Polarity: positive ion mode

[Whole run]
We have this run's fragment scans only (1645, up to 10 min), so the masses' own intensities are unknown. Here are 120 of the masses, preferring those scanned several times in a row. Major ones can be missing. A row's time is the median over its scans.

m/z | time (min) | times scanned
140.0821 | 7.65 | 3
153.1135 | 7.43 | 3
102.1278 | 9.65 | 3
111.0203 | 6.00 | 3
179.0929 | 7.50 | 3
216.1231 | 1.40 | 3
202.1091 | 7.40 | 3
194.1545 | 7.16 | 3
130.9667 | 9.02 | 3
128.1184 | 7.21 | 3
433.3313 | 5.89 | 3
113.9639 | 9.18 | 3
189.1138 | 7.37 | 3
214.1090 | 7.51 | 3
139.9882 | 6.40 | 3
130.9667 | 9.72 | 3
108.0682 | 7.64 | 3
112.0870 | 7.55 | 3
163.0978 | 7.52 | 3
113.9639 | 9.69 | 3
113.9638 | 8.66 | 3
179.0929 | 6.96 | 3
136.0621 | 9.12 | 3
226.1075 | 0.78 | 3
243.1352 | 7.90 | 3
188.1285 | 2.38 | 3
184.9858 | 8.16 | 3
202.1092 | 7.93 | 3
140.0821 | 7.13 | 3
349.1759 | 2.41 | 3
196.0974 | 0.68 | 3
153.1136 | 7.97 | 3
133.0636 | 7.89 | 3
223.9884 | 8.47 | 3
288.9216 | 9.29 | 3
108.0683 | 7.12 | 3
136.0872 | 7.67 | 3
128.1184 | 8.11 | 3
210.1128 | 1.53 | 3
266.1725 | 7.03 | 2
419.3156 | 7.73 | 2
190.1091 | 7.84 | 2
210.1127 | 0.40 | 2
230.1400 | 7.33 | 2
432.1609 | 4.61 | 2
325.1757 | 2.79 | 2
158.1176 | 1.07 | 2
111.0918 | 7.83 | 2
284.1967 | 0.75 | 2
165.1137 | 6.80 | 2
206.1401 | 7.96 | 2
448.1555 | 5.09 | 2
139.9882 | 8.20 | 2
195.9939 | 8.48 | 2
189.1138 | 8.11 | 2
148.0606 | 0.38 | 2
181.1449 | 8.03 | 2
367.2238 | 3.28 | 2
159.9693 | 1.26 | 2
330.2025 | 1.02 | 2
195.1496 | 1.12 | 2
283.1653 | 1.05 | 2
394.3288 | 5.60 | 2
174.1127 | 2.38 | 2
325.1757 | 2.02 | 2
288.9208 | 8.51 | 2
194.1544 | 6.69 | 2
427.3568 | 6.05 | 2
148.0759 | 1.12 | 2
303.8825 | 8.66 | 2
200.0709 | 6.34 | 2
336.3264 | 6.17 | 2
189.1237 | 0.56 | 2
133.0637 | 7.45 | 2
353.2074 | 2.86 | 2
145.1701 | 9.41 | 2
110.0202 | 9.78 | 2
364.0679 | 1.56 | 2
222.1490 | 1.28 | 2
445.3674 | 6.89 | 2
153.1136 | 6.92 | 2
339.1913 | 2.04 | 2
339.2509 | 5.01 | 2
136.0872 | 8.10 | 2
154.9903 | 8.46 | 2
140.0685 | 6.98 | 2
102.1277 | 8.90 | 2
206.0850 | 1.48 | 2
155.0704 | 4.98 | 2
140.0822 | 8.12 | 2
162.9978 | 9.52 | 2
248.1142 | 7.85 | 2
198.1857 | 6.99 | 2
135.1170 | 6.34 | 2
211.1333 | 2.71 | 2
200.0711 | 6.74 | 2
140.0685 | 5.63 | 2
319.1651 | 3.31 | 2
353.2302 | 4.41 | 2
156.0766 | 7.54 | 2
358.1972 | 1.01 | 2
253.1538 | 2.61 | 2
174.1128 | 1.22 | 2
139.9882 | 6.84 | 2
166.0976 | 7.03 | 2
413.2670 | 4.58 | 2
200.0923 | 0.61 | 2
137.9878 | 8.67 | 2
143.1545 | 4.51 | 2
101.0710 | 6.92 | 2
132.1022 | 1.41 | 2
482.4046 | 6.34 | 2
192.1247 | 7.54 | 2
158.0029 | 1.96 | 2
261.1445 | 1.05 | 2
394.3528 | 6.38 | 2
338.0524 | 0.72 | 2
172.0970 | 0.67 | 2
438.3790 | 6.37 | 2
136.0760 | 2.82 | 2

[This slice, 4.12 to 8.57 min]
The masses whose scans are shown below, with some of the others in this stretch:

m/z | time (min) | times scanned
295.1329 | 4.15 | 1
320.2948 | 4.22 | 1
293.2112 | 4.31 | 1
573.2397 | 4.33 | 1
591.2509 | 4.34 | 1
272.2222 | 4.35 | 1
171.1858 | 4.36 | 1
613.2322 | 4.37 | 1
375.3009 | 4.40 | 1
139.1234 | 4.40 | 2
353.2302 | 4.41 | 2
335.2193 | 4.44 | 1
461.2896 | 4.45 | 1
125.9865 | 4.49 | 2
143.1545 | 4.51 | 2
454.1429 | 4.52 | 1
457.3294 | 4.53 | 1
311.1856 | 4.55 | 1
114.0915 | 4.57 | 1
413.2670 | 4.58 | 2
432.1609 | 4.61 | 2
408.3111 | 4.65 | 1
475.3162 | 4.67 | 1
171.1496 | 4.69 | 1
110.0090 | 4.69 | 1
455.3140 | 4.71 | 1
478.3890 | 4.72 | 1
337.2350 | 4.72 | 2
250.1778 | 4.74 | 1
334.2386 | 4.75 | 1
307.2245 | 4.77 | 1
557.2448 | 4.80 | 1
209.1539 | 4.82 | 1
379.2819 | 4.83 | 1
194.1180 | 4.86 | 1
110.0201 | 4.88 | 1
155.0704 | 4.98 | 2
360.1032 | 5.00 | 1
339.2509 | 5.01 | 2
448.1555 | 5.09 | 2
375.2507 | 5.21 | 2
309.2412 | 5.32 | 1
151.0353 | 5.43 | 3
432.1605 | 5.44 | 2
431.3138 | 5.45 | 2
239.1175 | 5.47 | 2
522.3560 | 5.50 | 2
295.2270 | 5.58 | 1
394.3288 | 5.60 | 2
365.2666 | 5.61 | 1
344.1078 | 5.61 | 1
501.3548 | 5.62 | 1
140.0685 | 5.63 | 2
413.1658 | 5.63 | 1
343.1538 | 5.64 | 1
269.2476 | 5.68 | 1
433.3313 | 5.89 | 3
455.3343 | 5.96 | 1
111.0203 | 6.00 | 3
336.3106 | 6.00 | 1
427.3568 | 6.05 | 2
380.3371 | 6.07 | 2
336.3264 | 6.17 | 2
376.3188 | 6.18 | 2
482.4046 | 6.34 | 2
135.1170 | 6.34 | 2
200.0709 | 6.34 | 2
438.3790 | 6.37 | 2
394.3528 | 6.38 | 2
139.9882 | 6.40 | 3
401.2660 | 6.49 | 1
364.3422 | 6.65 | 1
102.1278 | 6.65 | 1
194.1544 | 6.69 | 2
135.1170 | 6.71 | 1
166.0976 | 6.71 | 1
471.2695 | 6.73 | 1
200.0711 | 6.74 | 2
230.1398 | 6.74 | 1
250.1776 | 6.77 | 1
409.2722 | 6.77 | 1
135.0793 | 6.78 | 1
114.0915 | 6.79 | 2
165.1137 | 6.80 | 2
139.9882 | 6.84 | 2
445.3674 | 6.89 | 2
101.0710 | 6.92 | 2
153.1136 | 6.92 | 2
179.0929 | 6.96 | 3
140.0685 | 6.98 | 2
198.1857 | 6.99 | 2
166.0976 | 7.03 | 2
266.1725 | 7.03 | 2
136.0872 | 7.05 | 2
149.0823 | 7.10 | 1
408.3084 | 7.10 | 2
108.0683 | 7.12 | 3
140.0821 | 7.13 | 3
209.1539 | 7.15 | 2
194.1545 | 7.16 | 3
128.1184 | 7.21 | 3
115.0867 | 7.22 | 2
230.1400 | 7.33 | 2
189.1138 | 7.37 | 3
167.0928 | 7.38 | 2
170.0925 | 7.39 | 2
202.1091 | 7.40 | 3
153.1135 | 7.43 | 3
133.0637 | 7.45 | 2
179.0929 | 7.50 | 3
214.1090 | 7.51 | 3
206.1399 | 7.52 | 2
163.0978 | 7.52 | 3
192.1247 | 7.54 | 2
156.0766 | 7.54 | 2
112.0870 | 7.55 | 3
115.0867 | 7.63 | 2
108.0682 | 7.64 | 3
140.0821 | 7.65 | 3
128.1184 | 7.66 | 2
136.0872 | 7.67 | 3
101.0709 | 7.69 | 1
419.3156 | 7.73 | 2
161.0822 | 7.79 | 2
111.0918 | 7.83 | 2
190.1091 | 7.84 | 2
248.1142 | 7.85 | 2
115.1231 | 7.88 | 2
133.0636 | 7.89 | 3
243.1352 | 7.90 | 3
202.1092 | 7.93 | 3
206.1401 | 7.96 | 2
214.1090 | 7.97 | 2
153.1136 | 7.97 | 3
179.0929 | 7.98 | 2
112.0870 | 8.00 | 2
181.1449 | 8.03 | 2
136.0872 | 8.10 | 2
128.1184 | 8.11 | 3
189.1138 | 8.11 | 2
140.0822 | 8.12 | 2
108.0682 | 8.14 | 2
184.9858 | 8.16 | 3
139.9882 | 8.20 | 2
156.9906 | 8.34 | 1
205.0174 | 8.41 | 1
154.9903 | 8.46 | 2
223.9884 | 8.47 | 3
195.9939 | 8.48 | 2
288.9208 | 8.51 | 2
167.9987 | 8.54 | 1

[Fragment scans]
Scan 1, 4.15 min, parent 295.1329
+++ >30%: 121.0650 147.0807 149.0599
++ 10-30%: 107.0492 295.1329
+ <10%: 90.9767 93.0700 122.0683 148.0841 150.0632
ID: The ion is C19H19O3+.
Annotated peaks: 107.0492 C7H7O+ | 121.0650 C8H9O+ | 147.0807 C10H11O+ | 149.0599 C9H9O2+ | 295.1329 C19H19O3+ precursor

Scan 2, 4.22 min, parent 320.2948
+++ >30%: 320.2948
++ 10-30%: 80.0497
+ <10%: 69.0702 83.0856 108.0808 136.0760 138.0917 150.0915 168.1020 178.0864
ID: The ion is C21H38NO+.
Possible structures for C21H38NO [M]+ (probability): 0.21 16-pyridin-1-ium-1-ylhexadecan-1-ol, OCCCCCCCCCCCCCCCC[n+]1ccccc1 | 0.79 not listed
Annotated peaks: 69.0702 C5H9+ | 80.0497 C5H6N+ | 83.0856 C6H11+ | 108.0808 C7H10N+ | 136.0760 C8H10NO+ | 138.0917 C8H12NO+ | 150.0915 C9H12NO+ | 320.2948 C21H38NO+ precursor

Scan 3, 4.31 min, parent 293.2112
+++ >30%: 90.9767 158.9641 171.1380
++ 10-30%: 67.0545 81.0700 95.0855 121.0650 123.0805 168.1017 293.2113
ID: The ion is C18H29O3+.
Annotated peaks: 67.0545 C5H7+ | 81.0700 C6H9+ | 95.0855 C7H11+ | 121.0650 C8H9O+ | 123.0805 C8H11O+ | 171.1380 C10H19O2+ | 293.2113 C18H29O3+ precursor

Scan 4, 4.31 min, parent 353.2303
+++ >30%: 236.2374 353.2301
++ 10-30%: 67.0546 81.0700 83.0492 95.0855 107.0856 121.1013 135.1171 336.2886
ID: Ion C18H34NaO5+, likely [M+Na]+ of C18H34O5; structure open.

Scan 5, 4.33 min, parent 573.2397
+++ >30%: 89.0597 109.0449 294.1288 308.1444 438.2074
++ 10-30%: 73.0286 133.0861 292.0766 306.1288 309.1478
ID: Ion C33H34FN2O6+, likely [M+H]+ of C33H33FN2O6; structure open.
Annotated peaks: 73.0286 C3H5O2+ | 109.0449 C7H6F+

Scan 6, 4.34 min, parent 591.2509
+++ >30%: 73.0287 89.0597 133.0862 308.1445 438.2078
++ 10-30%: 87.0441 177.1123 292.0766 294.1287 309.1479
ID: Best ion formula, uncertain: C33H36FN2O7+. Another ion of the same compound would help confirm this.
Annotated peaks: 73.0287 C3H5O2+ | 87.0441 C4H7O2+

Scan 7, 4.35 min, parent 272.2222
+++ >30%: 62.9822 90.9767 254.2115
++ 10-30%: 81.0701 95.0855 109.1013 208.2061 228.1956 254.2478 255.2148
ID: Ion C15H30NO3+, likely [M+H]+ of C15H29NO3; structure open.
Annotated peaks: 81.0701 C6H9+ | 95.0855 C7H11+ | 109.1013 C8H13+ | 208.2061 C14H26N+ loss of CH2O2 + H2O | 228.1956 C13H26NO2+ loss of C2H4O | 254.2115 C15H28NO2+ loss of H2O

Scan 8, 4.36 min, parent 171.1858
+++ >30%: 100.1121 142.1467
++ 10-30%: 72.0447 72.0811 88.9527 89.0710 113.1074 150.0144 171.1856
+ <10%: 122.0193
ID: Ion C10H23N2+, likely [M+H]+ of C10H22N2; structure open.
Annotated peaks: 72.0811 C4H10N+ loss of C6H13N | 100.1121 C6H14N+ loss of C4H9N | 113.1074 C6H13N2+ loss of C4H10 | 171.1856 C10H23N2+ precursor

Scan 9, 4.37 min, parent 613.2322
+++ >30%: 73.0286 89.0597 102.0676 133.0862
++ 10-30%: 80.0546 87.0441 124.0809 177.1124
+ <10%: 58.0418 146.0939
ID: Ion C33H35FN2NaO7+, likely [M+Na]+ of C33H35FN2O7; structure open. Another ion of the same compound would help confirm this.
Annotated peaks: 73.0286 C3H5O2+ | 87.0441 C4H7O2+ | 146.0939 C8H13NNa+

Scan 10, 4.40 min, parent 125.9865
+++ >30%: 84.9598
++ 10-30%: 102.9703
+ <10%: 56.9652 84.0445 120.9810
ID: Probably not a sample metabolite as such: calcium adduct ion, CaC3H4NO2+.

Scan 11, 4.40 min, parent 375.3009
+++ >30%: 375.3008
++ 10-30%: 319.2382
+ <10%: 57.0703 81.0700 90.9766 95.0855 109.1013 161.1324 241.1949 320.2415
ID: Best ion formula, uncertain: C23H39N2O2+.
Possible structures for C23H38N2O2 [M+H]+ (probability): 0.38 CC(C)(C)NC(=O)C1CCC2C3CCC4NC(=O)CCC4(C)C3CCC12C | 0.05 CC(C)(C)NC(=O)C1CCC2CC3CCC4NC(=O)CCC4(C)C3CC21C | 0.57 not listed
Annotated peaks: 57.0703 C4H9+ | 81.0700 C6H9+ | 95.0855 C7H11+ | 109.1013 C8H13+ | 161.1324 C12H17+ | 241.1949 C18H25+ | 319.2382 C19H31N2O2+ loss of C4H8 | 375.3008 C23H39N2O2+ precursor

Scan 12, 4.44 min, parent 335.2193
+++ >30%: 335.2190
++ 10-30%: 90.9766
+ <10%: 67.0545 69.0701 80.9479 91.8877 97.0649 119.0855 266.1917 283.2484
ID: Best ion formula, uncertain: C18H32NaO4+. A better scan would help confirm this.

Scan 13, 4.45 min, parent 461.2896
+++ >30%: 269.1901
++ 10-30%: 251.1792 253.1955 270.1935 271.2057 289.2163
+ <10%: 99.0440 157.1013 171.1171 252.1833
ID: Ion C27H41O6+, likely [M+H]+ of C27H40O6; structure open. Likely class: Steroids and steroid derivatives.
Annotated peaks: 99.0440 C5H7O2+ | 157.1013 C12H13+ | 171.1171 C13H15+ | 251.1792 C19H23+ | 253.1955 C19H25+ | 269.1901 C19H25O+ | 271.2057 C19H27O+ | 289.2163 C19H29O2+

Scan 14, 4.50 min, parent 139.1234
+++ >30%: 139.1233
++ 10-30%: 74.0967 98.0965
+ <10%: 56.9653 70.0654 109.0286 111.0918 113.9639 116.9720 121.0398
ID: Best ion formula, uncertain: C8H15N2+. The call may need more than this one scan.
Annotated peaks: 70.0654 C4H8N+ loss of C4H7N | 74.0967 C4H12N+ loss of C4H3N | 98.0965 C6H12N+ loss of C2H3N | 111.0918 C6H11N2+ loss of C2H4 | 139.1233 C8H15N2+ precursor

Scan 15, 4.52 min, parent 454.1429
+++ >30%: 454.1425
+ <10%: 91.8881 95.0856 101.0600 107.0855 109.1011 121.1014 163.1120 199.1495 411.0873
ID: Ion C26H22FNNaO4+, likely [M+Na]+ of C26H22FNO4; structure open. Another ion of the same compound would help confirm this.
Annotated peaks: 95.0856 C7H11+ | 101.0600 C5H9O2+ | 107.0855 C8H11+ | 109.1011 C8H13+ | 121.1014 C9H13+ | 163.1120 C11H15O+ | 411.0873 C23H15FNNaO4+• | 454.1425 C26H22FNNaO4+ precursor

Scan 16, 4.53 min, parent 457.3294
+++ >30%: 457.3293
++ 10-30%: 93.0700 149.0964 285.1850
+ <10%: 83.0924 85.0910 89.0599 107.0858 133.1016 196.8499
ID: Fragments with one fitting formula: 149.0964 C10H13O+, 133.1016 C10H13+, 107.0858 C8H11+, 93.0700 C7H9+, 89.0599 C4H9O2+.

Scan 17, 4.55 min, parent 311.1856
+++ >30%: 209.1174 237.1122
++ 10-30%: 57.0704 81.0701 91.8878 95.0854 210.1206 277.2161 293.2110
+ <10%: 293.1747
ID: Ion C17H27O5+, likely [M+H]+ of C17H26O5; structure open.
Annotated peaks: 57.0704 C4H9+ | 81.0701 C6H9+ | 95.0854 C7H11+ | 209.1174 C12H17O3+ | 237.1122 C13H17O4+ loss of C4H10O | 293.1747 C17H25O4+ loss of H2O

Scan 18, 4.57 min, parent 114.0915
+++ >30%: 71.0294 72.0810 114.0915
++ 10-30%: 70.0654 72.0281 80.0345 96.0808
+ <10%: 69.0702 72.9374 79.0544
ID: Ion C6H12NO+, likely [M+H]+ of C6H11NO; structure open.
Annotated peaks: 69.0702 C5H9+ loss of CH3NO | 70.0654 C4H8N+ loss of C2H4O | 72.0810 C4H10N+ loss of C2H2O | 79.0544 C6H7+ loss of H2O + NH3 | 96.0808 C6H10N+ loss of H2O | 114.0915 C6H12NO+ precursor

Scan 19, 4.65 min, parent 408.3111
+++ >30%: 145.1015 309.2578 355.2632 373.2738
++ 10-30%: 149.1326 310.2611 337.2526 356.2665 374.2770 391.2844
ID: Formula C24H38O4, ion [M+NH4]+. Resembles 12-Ketolithocholic acid (CC(CCC(=O)O)C1CCC2C3CCC4CC(O)CCC4(C)C3CC(=O)C12C) but not peak for peak; possibly an isomer. (Lipids and lipid-like molecules / Steroids and steroid derivatives).
Annotated peaks: 145.1015 C11H13+ | 149.1326 C11H17+ | 309.2578 C23H33+ | 337.2526 C24H33O+ | 355.2632 C24H35O2+ loss of 2 H2O + NH3 | 373.2738 C24H37O3+ loss of H2O + NH3 | 391.2844 C24H39O4+ loss of NH3

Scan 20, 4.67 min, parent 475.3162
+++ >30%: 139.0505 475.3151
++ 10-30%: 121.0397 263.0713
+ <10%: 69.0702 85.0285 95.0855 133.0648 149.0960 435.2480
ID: Ranked ion formulas (unconfirmed): C27H43N2O5+ 0.14. Fragments with one fitting formula: 149.0960 C10H13O+, 139.0505 C6H7N2O2+, 95.0855 C7H11+, 85.0285 C4H5O2+, 69.0702 C5H9+.

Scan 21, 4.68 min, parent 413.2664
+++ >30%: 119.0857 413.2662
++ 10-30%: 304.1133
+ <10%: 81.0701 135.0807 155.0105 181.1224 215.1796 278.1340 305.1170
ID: Appears at about the same time as scan 19, and together they fit one molecule, C24H38O4, as [M+NH4]+ there and [M+Na]+ here. The ion is then C24H38NaO4+.
Possible structures for C24H38O4 [M+Na]+ (probability): 0.46 Apocholic acid, CC(CCC(=O)O)C1CCC2=C3CCC4CC(O)CCC4(C)C3CC(O)C21C | 0.12 7alpha-hydroxy-3-oxo-5beta-cholan-24-oate, CC(CCC(=O)O)C1CCC2C3C(O)CC4CC(=O)CCC4(C)C3CCC12C | 0.11 CC(CCC(=O)O)C1CCC2C3CC(=O)C4CC(O)CCC4(C)C3CCC12C | 0.03 COC(=O)CC(C)C1CCC2C3C(O)CC4CC(=O)CCC4(C)C3CCC12C | 0.28 not listed
Annotated peaks: 81.0701 C6H9+ | 119.0857 C9H11+ | 135.0807 C9H11O+ | 181.1224 C11H17O2+ | 215.1796 C16H23+ | 413.2662 C24H38NaO4+ precursor

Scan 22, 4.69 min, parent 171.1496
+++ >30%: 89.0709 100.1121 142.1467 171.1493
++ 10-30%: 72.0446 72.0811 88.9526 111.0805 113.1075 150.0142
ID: Ion C9H19N2O+, likely [M+H]+ of C9H18N2O; structure open.
Annotated peaks: 72.0446 C3H6NO+ loss of C6H13N | 72.0811 C4H10N+ loss of C5H9NO | 89.0709 C3H9N2O+ loss of C6H10 | 100.1121 C6H14N+ loss of C3H5NO | 111.0805 C7H11O+ loss of C2H8N2 | 113.1075 C6H13N2+ loss of C3H6O | 171.1493 C9H19N2O+ precursor

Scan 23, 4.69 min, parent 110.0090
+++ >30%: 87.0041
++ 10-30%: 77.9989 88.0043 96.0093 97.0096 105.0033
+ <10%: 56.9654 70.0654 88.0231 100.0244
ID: Probably not a sample metabolite as such: magnesium adduct ion, MgC3H4NO2+.

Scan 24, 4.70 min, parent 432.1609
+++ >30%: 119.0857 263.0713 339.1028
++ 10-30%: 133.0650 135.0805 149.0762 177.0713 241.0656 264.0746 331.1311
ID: Best ion formula, uncertain: C26H23FNO4+.
Annotated peaks: 119.0857 C9H11+ | 133.0650 C9H9O+ | 135.0805 C9H11O+ | 149.0762 C10H10F+ | 177.0713 C11H10FO+

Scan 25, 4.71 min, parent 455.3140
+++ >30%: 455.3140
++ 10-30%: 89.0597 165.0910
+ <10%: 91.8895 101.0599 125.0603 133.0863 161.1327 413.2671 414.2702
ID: Best ion formula, uncertain: C27H44NaO4+. Another ion of the same compound would help confirm this.
Annotated peaks: 101.0599 C5H9O2+ | 125.0603 C7H9O2+ | 161.1327 C12H17+ | 165.0910 C10H13O2+ | 413.2671 C24H38NaO4+ loss of C3H6 | 455.3140 C27H44NaO4+ precursor

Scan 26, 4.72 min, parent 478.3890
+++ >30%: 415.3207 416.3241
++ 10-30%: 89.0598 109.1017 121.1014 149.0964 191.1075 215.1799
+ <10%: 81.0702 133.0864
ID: Ion C29H52NO4+, likely [M+NH4]+ of C29H48O4; structure open.
Annotated peaks: 81.0702 C6H9+ | 109.1017 C8H13+ | 121.1014 C9H13+ | 149.0964 C10H13O+ | 191.1075 C12H15O2+ | 215.1799 C16H23+ | 415.3207 C27H43O3+

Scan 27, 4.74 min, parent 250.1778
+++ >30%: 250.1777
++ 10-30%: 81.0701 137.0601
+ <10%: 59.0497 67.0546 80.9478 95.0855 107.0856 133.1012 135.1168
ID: Ion C13H25NNaO2+, likely [M+Na]+ of C13H25NO2; structure open. Another ion of the same compound would help confirm this.
Annotated peaks: 59.0497 C3H7O+ | 67.0546 C5H7+ | 81.0701 C6H9+ | 95.0855 C7H11+ | 107.0856 C8H11+ | 133.1012 C10H13+ | 135.1168 C10H15+ | 250.1777 C13H25NNaO2+ precursor

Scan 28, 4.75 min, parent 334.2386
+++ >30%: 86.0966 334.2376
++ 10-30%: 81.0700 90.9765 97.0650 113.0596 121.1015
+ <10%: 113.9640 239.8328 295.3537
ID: Best ion formula, uncertain: C20H32NO3+. A better scan would help confirm this.
Annotated peaks: 81.0700 C6H9+ | 86.0966 C5H12N+ | 97.0650 C6H9O+ | 113.0596 C6H9O2+ | 121.1015 C9H13+ | 334.2376 C20H32NO3+ precursor

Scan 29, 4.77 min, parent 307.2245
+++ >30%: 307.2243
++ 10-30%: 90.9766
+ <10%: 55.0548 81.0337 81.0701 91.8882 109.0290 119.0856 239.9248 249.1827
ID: Best ion formula, uncertain: C17H32NaO3+. Possibly formed in the source.

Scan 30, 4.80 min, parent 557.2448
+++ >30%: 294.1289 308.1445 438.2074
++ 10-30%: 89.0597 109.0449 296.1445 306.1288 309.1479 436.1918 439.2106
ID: Ion C33H34FN2O5+, likely [M+H]+ of C33H33FN2O5; structure open.
Possible structures for C33H33FN2O5 [M+H]+ (probability): 0.16 CC(C)C1(C(=O)Nc2ccccc2)C(=O)N(CCC2CC(O)CC(=O)O2)C(c2ccc(F)cc2)=C1c1ccccc1 | 0.05 CC(C)c1c(OC(=O)Nc2ccccc2)c(-c2ccccc2)c(-c2ccc(F)cc2)n1CCC1CC(O)CC(=O)O1 | 0.03 CC(C)c1c(C(=O)Nc2ccccc2)c(-c2ccccc2O)c(-c2ccc(F)cc2)n1CCC1CC(O)CC(=O)O1 (in silico) | 0.76 not listed
Annotated peaks: 109.0449 C7H6F+

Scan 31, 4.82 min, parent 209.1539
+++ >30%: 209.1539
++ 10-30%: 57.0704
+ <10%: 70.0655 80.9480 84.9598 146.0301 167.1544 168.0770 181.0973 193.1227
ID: Fragments with one fitting formula: 167.1544 C10H19N2+, 57.0704 C4H9+.

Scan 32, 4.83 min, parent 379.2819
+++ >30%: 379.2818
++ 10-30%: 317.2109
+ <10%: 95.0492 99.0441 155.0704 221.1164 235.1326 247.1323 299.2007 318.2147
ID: Fragments with one fitting formula: 155.0704 C8H11O3+, 99.0441 C5H7O2+, 95.0492 C6H7O+.

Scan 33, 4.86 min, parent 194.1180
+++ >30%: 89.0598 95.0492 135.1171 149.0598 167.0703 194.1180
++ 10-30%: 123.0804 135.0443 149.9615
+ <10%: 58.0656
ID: Best ion formula, uncertain: C11H16NO2+. Possibly formed in the source.
Annotated peaks: 58.0656 C3H8N+ | 95.0492 C6H7O+ loss of C5H9NO | 123.0804 C8H11O+ loss of C3H5NO | 135.0443 C8H7O2+ loss of C3H9N | 135.1171 C10H15+ loss of CHNO2 | 149.0598 C9H9O2+ loss of C2H7N | 194.1180 C11H16NO2+ precursor

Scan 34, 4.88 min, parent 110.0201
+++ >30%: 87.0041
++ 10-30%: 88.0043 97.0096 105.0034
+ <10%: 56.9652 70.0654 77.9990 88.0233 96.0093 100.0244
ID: Likely inorganic or metal-containing ion.

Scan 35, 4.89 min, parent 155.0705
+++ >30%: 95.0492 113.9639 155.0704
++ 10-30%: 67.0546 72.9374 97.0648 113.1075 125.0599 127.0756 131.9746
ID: Ion C8H11O3+, likely [M+H]+ of C8H10O3; structure open.
Annotated peaks: 67.0546 C5H7+ loss of C3H4O3 | 95.0492 C6H7O+ loss of C2H4O2 | 97.0648 C6H9O+ loss of C2H2O2 | 125.0599 C7H9O2+ loss of CH2O | 127.0756 C7H11O2+ loss of CO | 155.0704 C8H11O3+ precursor

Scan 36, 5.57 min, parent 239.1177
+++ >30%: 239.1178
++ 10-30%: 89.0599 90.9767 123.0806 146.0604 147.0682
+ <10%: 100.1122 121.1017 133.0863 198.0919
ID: Best ion formula, uncertain: C15H15N2O+. A better scan would help confirm this.

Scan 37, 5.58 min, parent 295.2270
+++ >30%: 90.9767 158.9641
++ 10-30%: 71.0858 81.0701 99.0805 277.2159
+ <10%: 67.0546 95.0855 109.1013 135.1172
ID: Ion C18H31O3+, likely [M+H]+ of C18H30O3; structure open. Much of the strong signal is not assigned to this ion.

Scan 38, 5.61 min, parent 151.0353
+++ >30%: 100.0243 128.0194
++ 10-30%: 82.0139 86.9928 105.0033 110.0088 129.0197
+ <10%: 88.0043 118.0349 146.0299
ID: Probably not a sample metabolite as such: magnesium adduct ion, MgC5H7N2O2+.

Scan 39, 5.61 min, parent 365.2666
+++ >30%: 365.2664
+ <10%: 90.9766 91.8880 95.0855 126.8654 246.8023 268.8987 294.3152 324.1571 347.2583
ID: The ion is C20H38NaO4+. Another ion of the same compound would help confirm this.

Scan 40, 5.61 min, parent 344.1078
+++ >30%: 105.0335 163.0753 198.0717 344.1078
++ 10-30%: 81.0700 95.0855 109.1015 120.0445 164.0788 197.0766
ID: Fragments with one fitting formula: 109.1015 C8H13+, 95.0855 C7H11+, 81.0700 C6H9+.

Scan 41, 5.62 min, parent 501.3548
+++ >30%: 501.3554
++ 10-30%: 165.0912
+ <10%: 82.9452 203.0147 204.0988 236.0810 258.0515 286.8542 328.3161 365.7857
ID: The ion is C29H50NaO5+. Another ion of the same compound would help confirm this.

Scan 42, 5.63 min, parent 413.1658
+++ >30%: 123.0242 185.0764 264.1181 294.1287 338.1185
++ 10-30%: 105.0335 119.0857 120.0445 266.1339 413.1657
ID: Fragments with one fitting formula: 119.0857 C9H11+.

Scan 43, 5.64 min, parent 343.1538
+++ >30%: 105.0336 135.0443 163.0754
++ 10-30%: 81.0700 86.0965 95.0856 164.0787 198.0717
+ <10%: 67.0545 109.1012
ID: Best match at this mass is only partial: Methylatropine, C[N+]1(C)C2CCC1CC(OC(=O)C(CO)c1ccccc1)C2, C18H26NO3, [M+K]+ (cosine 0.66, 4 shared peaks). Fragments with one fitting formula: 109.1012 C8H13+, 95.0856 C7H11+, 86.0965 C5H12N+, 81.0700 C6H9+, 67.0545 C5H7+.

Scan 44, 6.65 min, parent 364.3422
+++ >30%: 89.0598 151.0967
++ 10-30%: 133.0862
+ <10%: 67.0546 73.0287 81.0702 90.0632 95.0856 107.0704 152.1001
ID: Tentatively 2-[2-(2-tetradecoxyethoxy)ethoxy]ethanol, CCCCCCCCCCCCCCOCCOCCOCCO or a related isomer (C20H42O4, [M+NH4]+). Likely class: Organooxygen compounds.
Annotated peaks: 73.0287 C3H5O2+ | 81.0702 C6H9+ | 95.0856 C7H11+ | 107.0704 C4H11O3+ | 151.0967 C6H15O4+

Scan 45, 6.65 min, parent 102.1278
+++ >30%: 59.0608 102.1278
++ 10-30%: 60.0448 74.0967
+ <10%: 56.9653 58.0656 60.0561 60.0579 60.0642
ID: The ion is C6H16N+.

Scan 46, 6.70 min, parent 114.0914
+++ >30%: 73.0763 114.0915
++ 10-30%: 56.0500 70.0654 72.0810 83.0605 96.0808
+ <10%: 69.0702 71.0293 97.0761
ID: Ion C6H12NO+, likely [M+H]+ of C6H11NO; structure open.
Annotated peaks: 56.0500 C3H6N+ loss of C3H6O | 69.0702 C5H9+ loss of CH3NO | 70.0654 C4H8N+ loss of C2H4O | 72.0810 C4H10N+ loss of C2H2O | 96.0808 C6H10N+ loss of H2O | 114.0915 C6H12NO+ precursor

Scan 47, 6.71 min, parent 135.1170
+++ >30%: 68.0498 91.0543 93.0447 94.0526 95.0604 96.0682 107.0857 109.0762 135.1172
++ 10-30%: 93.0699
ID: The ion is C10H15+. A better scan would help confirm this. Much of the strong signal is not assigned to this ion.

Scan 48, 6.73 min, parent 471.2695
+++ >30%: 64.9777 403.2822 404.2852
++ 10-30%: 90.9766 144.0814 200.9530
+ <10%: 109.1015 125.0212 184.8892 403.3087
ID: Fragments with one fitting formula: 144.0814 C10H10N+, 109.1015 C8H13+.

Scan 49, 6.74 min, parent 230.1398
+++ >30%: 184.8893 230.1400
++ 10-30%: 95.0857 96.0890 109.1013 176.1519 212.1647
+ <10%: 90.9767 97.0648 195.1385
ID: Best ion formula, uncertain: C12H16N5+. The call may need more than this one scan.

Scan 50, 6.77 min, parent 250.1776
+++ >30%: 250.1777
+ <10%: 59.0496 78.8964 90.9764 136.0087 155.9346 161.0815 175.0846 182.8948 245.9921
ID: The ion is C13H25NNaO2+. Another ion of the same compound would help confirm this.

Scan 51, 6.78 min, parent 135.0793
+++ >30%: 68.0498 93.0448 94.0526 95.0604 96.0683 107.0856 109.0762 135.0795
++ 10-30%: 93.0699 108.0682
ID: Mass differences fit HCN to 108.0682, CO to 107.0856, C2H2O to 93.0699. Fragments with one fitting formula: 107.0856 C8H11+, 95.0604 C5H7N2+, 93.0699 C7H9+, 93.0448 C5H5N2+, 68.0498 C4H6N+.

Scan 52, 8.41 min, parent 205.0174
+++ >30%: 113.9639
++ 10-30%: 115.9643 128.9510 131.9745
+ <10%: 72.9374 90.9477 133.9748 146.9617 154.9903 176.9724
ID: Likely inorganic or metal-containing ion.

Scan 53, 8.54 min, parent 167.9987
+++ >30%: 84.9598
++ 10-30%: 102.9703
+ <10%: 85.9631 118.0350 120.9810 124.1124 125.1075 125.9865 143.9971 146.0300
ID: Likely inorganic or metal-containing ion.

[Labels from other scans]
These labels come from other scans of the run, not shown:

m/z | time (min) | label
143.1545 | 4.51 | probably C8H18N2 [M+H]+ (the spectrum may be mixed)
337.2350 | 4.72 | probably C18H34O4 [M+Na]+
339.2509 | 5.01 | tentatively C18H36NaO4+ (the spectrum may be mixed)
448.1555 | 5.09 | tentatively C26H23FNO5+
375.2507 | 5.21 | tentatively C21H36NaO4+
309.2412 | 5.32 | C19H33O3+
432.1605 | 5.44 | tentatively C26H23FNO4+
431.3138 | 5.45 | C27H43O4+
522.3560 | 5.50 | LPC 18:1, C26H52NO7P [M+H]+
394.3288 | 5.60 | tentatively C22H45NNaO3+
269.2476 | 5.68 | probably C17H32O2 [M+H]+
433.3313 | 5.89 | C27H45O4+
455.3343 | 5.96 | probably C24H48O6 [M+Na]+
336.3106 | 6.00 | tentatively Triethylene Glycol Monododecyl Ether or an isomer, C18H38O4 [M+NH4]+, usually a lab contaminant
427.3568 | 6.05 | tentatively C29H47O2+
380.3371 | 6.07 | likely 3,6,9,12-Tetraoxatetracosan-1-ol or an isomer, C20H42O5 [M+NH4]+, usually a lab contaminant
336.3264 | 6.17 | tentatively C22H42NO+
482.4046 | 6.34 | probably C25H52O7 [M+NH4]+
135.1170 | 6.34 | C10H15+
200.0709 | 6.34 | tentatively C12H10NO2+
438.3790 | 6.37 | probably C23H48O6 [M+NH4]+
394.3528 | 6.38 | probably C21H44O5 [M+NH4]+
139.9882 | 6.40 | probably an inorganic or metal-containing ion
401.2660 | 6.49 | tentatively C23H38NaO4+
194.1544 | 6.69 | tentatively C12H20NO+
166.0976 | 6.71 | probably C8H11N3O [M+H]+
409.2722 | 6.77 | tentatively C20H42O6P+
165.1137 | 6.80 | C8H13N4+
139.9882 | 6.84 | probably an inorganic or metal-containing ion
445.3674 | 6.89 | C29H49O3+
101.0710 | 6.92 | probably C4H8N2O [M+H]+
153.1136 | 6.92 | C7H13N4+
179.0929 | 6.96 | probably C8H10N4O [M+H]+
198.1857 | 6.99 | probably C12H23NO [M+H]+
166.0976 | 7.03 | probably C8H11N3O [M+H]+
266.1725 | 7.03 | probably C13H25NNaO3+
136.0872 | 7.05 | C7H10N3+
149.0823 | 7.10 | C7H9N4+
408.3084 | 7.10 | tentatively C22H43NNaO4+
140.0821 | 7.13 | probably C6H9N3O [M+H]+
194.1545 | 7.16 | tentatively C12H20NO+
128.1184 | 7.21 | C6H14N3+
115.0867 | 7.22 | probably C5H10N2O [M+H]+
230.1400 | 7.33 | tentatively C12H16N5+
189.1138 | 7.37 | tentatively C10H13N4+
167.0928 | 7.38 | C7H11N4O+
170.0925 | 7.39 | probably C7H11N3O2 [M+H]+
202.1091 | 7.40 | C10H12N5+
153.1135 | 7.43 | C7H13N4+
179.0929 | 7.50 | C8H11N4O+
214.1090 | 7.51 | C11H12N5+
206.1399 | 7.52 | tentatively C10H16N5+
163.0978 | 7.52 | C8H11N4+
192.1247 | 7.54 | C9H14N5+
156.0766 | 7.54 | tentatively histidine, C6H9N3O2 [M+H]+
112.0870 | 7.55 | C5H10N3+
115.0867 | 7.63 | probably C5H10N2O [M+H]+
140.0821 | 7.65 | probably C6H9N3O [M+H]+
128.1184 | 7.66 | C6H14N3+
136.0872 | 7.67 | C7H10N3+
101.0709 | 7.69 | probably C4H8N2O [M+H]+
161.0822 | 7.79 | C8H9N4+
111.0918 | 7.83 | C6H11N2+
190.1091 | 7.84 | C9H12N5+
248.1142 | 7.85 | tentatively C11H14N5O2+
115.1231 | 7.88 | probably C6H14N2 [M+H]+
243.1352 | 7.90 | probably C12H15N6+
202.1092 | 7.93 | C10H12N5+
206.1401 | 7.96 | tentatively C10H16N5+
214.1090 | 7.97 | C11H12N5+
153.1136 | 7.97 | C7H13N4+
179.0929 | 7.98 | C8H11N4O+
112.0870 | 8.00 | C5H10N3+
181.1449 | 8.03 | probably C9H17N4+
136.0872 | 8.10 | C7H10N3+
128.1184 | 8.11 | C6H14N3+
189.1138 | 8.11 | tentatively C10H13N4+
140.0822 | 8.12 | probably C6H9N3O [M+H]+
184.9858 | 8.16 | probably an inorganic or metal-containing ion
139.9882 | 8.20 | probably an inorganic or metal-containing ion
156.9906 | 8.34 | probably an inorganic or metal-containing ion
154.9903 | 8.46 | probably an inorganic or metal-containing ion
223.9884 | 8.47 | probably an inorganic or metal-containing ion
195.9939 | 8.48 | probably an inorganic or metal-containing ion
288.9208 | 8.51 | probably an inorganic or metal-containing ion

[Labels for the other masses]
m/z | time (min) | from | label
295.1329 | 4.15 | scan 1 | C19H19O3+
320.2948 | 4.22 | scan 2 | C21H38NO+
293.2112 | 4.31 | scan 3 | C18H29O3+
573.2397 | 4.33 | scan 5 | probably C33H33FN2O6 [M+H]+
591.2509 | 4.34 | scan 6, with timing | probably [M+H]+ of the molecule that gives 613.2322 (C33H35FN2O7)
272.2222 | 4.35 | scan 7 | probably C15H29NO3 [M+H]+
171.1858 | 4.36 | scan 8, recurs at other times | probably C10H22N2 [M+H]+ (perhaps background, or a peak's tail)
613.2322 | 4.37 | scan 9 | probably C33H35FN2O7 [M+Na]+
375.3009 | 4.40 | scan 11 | tentatively C23H39N2O2+
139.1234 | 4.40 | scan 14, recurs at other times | tentatively C8H15N2+ (perhaps background, or a peak's tail)
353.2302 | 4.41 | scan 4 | probably C18H34O5 [M+Na]+
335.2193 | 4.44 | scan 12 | tentatively C18H32NaO4+
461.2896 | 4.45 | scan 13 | probably C27H40O6 [M+H]+
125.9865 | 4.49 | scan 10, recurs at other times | probably a calcium adduct ion (perhaps background, or a peak's tail)
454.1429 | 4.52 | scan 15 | probably C26H22FNO4 [M+Na]+
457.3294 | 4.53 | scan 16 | unknown
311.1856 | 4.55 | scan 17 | probably C17H26O5 [M+H]+
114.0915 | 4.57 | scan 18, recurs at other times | probably C6H11NO [M+H]+ (perhaps background, or a peak's tail)
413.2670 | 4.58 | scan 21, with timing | probably [M+Na]+ of the molecule that gives 408.3111 (tentatively 12-Ketolithocholic acid or an isomer)
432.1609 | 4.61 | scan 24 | tentatively C26H23FNO4+
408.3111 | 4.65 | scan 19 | tentatively 12-Ketolithocholic acid or an isomer, C24H38O4 [M+NH4]+
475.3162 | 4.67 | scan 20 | unknown
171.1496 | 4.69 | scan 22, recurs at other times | probably C9H18N2O [M+H]+ (perhaps background, or a peak's tail)
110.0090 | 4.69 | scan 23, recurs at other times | probably a magnesium adduct ion (perhaps background, or a peak's tail)
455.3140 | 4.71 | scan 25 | tentatively C27H44NaO4+
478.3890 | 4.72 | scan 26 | probably C29H48O4 [M+NH4]+
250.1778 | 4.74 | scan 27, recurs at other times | probably C13H25NO2 [M+Na]+ (perhaps background, or a peak's tail)
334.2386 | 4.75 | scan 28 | tentatively C20H32NO3+
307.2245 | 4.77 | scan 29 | tentatively C17H32NaO3+
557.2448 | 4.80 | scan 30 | probably C33H33FN2O5 [M+H]+
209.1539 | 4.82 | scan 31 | unknown
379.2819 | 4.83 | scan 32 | unknown
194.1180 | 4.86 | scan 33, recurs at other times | tentatively C11H16NO2+ (perhaps background, or a peak's tail)
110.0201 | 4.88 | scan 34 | probably an inorganic or metal-containing ion
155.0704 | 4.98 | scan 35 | probably C8H10O3 [M+H]+
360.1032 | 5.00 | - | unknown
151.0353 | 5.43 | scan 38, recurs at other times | probably a magnesium adduct ion (perhaps background, or a peak's tail)
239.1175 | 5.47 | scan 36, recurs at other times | tentatively C15H15N2O+ (perhaps background, or a peak's tail)
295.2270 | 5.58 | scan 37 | probably C18H30O3 [M+H]+ (the spectrum may be mixed)
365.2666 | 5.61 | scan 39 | probably C20H38NaO4+
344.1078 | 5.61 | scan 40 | unknown
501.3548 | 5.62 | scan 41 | probably C29H50NaO5+
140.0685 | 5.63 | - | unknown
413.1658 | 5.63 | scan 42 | unknown
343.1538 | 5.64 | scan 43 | unknown
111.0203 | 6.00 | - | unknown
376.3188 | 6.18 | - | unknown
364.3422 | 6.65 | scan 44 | tentatively 2-[2-(2-tetradecoxyethoxy)ethoxy]ethanol or an isomer, C20H42O4 [M+NH4]+, usually a lab contaminant
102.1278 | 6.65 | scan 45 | probably C6H16N+
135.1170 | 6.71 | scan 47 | probably C10H15+ (the spectrum may be mixed)
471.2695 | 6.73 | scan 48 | unknown
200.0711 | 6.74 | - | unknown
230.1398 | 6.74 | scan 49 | tentatively C12H16N5+
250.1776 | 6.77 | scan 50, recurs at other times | probably C13H25NNaO2+ (perhaps background, or a peak's tail)
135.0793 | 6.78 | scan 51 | unknown
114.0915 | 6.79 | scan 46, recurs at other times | probably C6H11NO [M+H]+ (perhaps background, or a peak's tail)
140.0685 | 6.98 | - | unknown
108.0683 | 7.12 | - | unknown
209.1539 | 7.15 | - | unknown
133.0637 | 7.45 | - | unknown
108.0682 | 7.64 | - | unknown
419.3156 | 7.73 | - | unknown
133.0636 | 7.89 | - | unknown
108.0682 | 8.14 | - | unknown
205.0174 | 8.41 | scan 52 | probably an inorganic or metal-containing ion
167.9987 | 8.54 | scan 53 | probably an inorganic or metal-containing ion

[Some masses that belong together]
- At 4.37 min, 2 masses probably come from one molecule, C33H35FN2O7: 613.2322 [M+Na]+ and 591.2509 [M+H]+.
- At 4.65 min, 2 masses probably come from one molecule, tentatively 12-Ketolithocholic acid or an isomer (C24H38O4): 408.3111 [M+NH4]+ and 413.2670 [M+Na]+.